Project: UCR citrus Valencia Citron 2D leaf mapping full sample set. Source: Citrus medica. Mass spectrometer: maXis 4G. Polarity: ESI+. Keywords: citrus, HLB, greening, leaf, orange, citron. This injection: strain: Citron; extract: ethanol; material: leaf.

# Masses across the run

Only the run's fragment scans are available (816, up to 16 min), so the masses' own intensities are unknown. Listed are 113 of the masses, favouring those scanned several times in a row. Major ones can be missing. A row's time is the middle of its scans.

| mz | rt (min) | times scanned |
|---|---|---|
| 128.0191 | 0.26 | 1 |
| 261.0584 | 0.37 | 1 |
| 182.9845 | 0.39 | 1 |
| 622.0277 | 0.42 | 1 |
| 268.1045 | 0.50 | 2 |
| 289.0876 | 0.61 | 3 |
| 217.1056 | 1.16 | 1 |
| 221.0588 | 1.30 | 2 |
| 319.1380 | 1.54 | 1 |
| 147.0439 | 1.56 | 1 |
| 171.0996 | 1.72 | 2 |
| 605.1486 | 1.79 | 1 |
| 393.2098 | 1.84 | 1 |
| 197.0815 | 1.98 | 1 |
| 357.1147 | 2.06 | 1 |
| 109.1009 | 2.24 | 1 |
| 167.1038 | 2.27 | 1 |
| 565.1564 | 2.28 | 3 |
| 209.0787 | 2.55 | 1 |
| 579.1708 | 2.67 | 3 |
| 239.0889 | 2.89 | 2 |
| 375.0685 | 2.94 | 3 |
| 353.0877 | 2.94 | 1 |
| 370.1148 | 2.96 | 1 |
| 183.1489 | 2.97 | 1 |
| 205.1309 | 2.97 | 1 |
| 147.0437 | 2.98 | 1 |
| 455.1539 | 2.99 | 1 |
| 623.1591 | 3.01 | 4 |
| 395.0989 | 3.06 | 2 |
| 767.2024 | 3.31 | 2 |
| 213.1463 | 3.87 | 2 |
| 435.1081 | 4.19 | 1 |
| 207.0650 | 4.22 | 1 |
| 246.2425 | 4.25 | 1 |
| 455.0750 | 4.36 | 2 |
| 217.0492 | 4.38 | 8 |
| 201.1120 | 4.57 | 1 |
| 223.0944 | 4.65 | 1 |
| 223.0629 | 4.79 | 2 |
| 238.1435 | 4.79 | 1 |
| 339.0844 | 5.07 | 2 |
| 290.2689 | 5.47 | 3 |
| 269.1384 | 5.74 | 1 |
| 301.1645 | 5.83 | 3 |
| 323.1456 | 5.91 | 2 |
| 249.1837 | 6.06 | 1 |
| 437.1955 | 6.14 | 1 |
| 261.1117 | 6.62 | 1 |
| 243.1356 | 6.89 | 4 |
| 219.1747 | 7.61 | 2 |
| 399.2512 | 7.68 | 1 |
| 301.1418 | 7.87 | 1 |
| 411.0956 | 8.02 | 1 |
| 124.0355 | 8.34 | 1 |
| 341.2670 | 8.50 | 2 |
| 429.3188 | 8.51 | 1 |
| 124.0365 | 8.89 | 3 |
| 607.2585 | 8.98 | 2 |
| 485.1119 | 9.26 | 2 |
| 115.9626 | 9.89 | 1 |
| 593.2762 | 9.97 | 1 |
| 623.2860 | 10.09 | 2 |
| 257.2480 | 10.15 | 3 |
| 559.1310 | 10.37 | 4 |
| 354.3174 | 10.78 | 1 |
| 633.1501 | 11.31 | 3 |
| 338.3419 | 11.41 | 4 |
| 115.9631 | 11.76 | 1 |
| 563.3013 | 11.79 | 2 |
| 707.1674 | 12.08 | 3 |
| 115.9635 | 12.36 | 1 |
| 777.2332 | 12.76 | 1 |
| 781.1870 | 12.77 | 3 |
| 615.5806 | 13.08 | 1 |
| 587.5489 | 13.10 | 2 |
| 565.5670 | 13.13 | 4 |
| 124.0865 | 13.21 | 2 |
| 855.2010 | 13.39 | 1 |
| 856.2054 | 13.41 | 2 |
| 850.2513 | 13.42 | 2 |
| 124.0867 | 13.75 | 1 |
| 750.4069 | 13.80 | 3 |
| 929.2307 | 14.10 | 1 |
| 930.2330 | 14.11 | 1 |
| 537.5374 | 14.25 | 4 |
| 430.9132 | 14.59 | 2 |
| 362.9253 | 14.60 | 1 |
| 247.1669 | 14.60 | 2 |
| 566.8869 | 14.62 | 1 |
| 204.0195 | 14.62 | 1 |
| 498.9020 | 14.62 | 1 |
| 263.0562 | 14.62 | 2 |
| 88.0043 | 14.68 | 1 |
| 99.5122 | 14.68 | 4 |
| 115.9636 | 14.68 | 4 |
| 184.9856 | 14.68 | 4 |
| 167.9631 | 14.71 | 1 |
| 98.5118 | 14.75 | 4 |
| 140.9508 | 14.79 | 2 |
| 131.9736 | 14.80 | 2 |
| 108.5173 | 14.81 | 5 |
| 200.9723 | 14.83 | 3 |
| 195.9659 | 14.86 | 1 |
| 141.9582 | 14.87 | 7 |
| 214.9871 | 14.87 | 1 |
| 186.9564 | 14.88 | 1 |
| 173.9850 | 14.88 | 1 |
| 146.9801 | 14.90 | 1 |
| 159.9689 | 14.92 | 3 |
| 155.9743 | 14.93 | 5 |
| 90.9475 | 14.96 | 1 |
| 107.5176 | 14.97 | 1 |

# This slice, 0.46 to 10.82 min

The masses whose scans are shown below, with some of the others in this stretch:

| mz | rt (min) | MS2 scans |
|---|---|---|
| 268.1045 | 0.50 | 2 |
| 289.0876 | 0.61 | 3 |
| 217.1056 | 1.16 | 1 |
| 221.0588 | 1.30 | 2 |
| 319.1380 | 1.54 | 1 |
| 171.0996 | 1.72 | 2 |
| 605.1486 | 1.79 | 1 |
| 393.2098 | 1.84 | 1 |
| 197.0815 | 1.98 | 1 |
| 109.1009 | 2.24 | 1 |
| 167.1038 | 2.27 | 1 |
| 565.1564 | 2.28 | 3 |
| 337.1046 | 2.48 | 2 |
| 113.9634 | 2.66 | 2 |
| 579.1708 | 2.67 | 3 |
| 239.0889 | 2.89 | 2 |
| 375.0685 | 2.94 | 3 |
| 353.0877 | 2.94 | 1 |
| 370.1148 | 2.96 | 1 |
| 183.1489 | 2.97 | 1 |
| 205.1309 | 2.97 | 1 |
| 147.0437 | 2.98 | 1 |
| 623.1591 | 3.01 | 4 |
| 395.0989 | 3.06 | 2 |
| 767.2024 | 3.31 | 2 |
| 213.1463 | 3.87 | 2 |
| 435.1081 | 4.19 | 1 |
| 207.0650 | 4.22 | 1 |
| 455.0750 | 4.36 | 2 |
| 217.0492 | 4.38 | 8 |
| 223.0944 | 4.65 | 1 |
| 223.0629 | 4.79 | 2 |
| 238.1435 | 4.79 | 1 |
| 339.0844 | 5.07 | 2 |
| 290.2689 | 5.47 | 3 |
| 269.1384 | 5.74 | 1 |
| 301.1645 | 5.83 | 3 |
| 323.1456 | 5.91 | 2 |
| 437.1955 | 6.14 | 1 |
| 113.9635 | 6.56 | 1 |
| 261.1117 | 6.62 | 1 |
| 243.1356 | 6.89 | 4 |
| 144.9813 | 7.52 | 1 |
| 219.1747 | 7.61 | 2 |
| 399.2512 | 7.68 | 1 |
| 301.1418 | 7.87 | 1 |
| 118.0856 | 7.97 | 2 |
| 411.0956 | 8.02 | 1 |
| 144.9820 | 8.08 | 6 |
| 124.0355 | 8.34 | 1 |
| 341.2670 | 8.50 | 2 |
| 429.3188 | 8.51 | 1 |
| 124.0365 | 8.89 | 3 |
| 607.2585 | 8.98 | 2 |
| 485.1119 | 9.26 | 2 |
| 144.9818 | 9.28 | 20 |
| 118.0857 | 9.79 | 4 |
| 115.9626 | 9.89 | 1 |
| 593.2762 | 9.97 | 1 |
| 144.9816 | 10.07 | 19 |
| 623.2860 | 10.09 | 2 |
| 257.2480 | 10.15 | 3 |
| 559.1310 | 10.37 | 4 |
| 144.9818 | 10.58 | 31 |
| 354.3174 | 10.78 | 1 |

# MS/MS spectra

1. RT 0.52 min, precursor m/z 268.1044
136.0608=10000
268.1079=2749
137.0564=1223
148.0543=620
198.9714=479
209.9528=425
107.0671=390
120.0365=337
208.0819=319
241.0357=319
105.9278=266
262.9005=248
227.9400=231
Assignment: Likely formula C10H13N5O4 ([M+H]+, ion C10H14N5O4+). Confidence 0.70.
Fragment ions: 137.0564 C3H9N2O4+; 136.0608 C5H6N5+

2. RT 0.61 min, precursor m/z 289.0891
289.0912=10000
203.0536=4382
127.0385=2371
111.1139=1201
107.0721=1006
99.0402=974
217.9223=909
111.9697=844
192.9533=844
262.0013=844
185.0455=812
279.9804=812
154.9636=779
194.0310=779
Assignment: Best ion formula, uncertain: C10H18NaO8+.

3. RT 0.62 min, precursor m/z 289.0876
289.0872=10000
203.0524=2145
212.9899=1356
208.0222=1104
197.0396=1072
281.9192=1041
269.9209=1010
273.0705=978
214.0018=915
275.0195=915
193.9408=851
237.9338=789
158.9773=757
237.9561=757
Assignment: Best ion formula, uncertain: C10H18NaO8+. A better scan would help confirm this.

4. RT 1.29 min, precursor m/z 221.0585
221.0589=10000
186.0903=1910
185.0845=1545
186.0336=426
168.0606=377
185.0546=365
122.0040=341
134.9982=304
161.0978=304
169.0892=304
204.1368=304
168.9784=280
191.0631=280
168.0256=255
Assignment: The ion is C10H10ClN4+. A better scan would help confirm this.

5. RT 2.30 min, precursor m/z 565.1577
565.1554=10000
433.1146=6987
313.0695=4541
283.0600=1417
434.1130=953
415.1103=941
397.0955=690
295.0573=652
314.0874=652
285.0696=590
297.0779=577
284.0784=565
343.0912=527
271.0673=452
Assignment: Likely formula C26H28O14 ([M+H]+, ion C26H29O14+). Confidence 0.78. Likely class: Flavonoids.
Fragment ions: 565.1554 C26H29O14+ precursor; 433.1146 C21H21O10+; 415.1103 C14H23O14+; 397.0955 C14H21O13+; 313.0695 C17H13O6+; 295.0573 C17H11O5+; 283.0600 C16H11O5+; 271.0673 C8H15O10+

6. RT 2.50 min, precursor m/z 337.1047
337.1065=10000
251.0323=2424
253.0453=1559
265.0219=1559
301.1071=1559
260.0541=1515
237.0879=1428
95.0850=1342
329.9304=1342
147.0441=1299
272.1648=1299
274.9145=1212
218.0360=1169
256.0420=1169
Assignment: Best ion formula, uncertain: C18H18NaO5+.

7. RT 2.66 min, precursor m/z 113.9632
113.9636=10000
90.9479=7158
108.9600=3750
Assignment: Likely iron adduct ion: FeC2H4NO+. A better scan would help confirm this. Confidence 0.94.

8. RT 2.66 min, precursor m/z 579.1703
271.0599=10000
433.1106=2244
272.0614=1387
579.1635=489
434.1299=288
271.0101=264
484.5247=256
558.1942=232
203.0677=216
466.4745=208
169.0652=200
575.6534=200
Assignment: [M+H]+ of C27H30O14; a weak lead is Isorhoifolin, CC1OC(OCC2OC(Oc3cc(O)c4c(=O)cc(-c5ccc(O)cc5)oc4c3)C(O)C(O)C2O)C(O)C(O)C1O or something close to it. Confidence 0.66.
Fragment ions: 579.1635 C27H31O14+ precursor; 433.1106 C21H21O10+; 271.0599 C15H11O5+

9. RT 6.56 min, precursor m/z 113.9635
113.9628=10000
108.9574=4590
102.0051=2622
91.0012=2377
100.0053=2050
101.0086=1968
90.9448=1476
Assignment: Reads as inorganic or metal-containing ion. A better scan would help confirm this. Confidence 0.67.

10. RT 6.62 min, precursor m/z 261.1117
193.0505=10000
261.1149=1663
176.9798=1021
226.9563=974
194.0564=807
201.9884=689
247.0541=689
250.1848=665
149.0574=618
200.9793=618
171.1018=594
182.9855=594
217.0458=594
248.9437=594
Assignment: Likely formula C15H16O4 ([M+H]+, ion C15H17O4+). Confidence 0.84.
Fragment ions: 193.0505 C10H9O4+ (loss of C5H8)

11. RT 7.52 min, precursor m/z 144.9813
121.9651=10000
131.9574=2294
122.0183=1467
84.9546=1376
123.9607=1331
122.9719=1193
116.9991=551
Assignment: Reads as inorganic or metal-containing ion. A better scan would help confirm this. Confidence 0.78.

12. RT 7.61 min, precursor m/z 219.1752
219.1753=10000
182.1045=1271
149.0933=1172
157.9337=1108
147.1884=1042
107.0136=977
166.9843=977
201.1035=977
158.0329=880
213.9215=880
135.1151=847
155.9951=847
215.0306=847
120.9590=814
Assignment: Best ion formula, uncertain: C15H23O+. A better scan would help confirm this.

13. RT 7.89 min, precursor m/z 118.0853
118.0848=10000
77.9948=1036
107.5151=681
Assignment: Best ion formula, uncertain: C5H12NO2+. A better scan would help confirm this.

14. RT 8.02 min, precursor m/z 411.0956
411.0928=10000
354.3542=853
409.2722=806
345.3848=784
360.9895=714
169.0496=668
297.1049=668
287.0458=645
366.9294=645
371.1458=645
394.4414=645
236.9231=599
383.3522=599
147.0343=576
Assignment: Best ion formula, uncertain: C22H16N2NaO5+. A better scan would help confirm this.

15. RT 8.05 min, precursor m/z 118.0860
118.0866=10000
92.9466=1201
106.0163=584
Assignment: Best ion formula, uncertain: C5H12NO2+.

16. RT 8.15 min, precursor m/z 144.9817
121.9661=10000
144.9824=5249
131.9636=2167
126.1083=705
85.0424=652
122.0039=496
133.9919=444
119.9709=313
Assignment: Reads as inorganic or metal-containing ion. Confidence 0.80.

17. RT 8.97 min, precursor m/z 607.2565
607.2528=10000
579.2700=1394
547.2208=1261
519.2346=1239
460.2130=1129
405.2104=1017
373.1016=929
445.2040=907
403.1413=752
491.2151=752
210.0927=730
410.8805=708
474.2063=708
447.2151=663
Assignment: Best ion formula, uncertain: C35H35N4O6+. A better scan would help confirm this.

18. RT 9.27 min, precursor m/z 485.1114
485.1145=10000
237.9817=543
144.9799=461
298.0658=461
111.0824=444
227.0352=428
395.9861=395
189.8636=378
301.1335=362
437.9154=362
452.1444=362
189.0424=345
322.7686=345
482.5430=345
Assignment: Best ion formula, uncertain: C23H21F3N2NaO3S+. Another ion of the same compound would help confirm this.

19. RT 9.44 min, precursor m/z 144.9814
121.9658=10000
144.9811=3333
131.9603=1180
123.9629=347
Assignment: Reads as inorganic or metal-containing ion. Confidence 0.80.

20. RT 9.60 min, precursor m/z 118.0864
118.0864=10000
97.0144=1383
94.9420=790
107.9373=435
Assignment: The ion is C5H12NO2+.

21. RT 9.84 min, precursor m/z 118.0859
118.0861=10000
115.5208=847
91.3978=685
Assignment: Best ion formula, uncertain: C5H12NO2+. A better scan would help confirm this.

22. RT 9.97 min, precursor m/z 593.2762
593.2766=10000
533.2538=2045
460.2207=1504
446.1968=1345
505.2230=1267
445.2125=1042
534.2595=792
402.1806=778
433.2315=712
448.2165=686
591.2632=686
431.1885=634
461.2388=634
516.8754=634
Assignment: Best ion formula, uncertain: C35H37N4O5+. Confidence 0.57.
Fragment ions: 593.2766 C35H37N4O5+ precursor; 533.2538 C33H33N4O3+ (loss of C2H4O2); 505.2230 C31H29N4O3+ (loss of C4H8O2); 461.2388 C28H33N2O4+; 460.2207 C27H30N3O4+; 446.1968 C27H28NO5+; 431.1885 C28H23N4O+; 402.1806 C24H24N3O3+

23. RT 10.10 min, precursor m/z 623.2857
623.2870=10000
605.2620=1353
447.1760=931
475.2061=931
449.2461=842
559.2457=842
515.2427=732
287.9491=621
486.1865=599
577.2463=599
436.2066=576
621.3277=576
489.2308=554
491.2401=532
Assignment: Best ion formula, uncertain: C36H39N4O6+. A better scan would help confirm this. Confidence 0.79.
Candidates for C36H38N4O6 [M+H]+, with the chance of each: COC(=O)CCC1=C(C)c2cc3[nH]c(cc4[nH]c(cc5nc(cc1n2)C(CCC(=O)OC)=C5C)c(C1CO1)c4C)c(C1CO1)c3C: 9%; COC(=O)CCc1c(C)c2cc3nc(cc4nc(cc5[nH]c(cc1[nH]2)c(CCC(=O)OC)c5C)C(CC=O)=C4C)C(CC=O)=C3C: 8%; none of these: 83%
Fragment ions: 623.2870 C36H39N4O6+ precursor; 577.2463 C34H33N4O5+ (loss of C2H6O); 489.2308 C31H29N4O2+; 486.1865 C29H28NO6+; 475.2061 C29H31O6+; 436.2066 C33H26N+

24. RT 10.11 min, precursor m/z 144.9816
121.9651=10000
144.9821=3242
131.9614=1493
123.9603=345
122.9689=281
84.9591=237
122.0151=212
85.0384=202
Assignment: Reads as inorganic or metal-containing ion. Confidence 0.80.

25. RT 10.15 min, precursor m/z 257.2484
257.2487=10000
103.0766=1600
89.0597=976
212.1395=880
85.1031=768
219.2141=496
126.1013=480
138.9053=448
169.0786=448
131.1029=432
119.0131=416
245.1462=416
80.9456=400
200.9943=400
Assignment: Best ion formula, uncertain: C16H33O2+.

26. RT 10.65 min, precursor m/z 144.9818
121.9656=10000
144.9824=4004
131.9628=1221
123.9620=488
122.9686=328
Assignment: Reads as inorganic or metal-containing ion. Confidence 0.80.

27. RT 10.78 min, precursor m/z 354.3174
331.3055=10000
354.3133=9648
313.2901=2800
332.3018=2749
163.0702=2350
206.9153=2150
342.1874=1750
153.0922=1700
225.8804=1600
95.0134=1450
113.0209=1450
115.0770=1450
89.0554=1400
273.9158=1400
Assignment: No confident match or formula.

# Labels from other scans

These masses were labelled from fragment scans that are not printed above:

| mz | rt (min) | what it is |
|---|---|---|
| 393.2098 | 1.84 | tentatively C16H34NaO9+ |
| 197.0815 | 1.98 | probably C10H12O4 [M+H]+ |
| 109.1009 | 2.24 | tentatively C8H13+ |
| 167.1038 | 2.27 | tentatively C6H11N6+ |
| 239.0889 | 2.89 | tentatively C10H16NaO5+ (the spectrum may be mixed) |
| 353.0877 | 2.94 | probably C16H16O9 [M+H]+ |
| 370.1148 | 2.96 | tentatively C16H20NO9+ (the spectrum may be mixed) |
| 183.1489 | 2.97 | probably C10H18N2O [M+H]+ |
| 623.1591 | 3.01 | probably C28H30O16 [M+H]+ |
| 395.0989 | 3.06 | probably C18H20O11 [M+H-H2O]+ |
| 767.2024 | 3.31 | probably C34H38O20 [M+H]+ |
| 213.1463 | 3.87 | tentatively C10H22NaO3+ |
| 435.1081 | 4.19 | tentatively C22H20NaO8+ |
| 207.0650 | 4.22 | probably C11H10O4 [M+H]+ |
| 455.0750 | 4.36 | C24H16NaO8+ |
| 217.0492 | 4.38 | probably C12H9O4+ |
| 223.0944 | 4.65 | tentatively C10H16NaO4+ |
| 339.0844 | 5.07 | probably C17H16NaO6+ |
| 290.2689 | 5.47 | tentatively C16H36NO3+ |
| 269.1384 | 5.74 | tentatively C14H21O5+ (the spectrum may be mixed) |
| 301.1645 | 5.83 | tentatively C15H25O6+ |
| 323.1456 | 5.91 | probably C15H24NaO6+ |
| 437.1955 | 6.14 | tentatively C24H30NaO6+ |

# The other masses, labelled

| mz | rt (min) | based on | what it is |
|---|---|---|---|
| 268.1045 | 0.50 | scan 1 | probably C10H13N5O4 [M+H]+ |
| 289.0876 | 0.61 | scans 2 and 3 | tentatively C10H18NaO8+ |
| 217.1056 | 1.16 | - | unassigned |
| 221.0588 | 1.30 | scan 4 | probably C10H10ClN4+ |
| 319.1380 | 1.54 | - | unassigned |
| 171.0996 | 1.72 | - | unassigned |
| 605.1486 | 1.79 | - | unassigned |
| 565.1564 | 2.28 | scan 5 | probably C26H28O14 [M+H]+ |
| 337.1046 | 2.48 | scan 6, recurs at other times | tentatively C18H18NaO5+ (perhaps background, or a peak's tail) |
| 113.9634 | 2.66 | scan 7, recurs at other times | probably an iron adduct ion (perhaps background, or a peak's tail) |
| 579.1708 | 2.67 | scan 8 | tentatively Isorhoifolin or an isomer, C27H30O14 [M+H]+ |
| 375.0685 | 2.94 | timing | probably [M+Na]+ of the molecule that gives 353.0877 (C16H16O9) |
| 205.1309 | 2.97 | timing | probably [M+Na]+ of the molecule that gives 183.1489 (C10H18N2O) |
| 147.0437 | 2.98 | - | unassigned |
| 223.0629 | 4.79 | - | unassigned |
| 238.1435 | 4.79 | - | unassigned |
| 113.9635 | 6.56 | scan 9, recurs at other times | probably an inorganic or metal-containing ion (perhaps background, or a peak's tail) |
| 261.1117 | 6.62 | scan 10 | probably C15H16O4 [M+H]+ |
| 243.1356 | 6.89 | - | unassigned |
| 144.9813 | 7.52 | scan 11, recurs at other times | probably an inorganic or metal-containing ion (perhaps background, or a peak's tail) |
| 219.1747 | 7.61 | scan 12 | tentatively C15H23O+ |
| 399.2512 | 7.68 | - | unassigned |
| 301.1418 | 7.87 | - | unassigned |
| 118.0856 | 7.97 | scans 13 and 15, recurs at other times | tentatively C5H12NO2+ (perhaps background, or a peak's tail) |
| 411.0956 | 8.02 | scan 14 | tentatively C22H16N2NaO5+ |
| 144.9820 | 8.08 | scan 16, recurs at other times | probably an inorganic or metal-containing ion (perhaps background, or a peak's tail) |
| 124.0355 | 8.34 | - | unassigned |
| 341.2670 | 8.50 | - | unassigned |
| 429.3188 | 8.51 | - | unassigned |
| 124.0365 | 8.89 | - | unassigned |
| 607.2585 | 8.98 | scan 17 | tentatively C35H35N4O6+ |
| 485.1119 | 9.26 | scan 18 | tentatively C23H21F3N2NaO3S+ |
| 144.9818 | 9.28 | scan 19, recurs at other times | probably an inorganic or metal-containing ion (perhaps background, or a peak's tail) |
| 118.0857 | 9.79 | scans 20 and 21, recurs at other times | probably C5H12NO2+ (perhaps background, or a peak's tail) |
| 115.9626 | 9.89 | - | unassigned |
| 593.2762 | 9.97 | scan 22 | tentatively C35H37N4O5+ |
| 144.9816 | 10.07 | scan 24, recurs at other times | probably an inorganic or metal-containing ion (perhaps background, or a peak's tail) |
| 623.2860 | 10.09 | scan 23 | tentatively C36H39N4O6+ |
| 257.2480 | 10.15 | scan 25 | tentatively C16H33O2+ |
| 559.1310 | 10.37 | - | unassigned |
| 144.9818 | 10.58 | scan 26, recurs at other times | probably an inorganic or metal-containing ion (perhaps background, or a peak's tail) |
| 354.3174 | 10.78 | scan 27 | unassigned |

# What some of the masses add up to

- At 2.94 min, 2 masses probably come from one molecule, C16H16O9: 353.0877 [M+H]+ and 375.0685 [M+Na]+.
- At 2.97 min, 2 masses probably come from one molecule, C10H18N2O: 183.1489 [M+H]+ and 205.1309 [M+Na]+.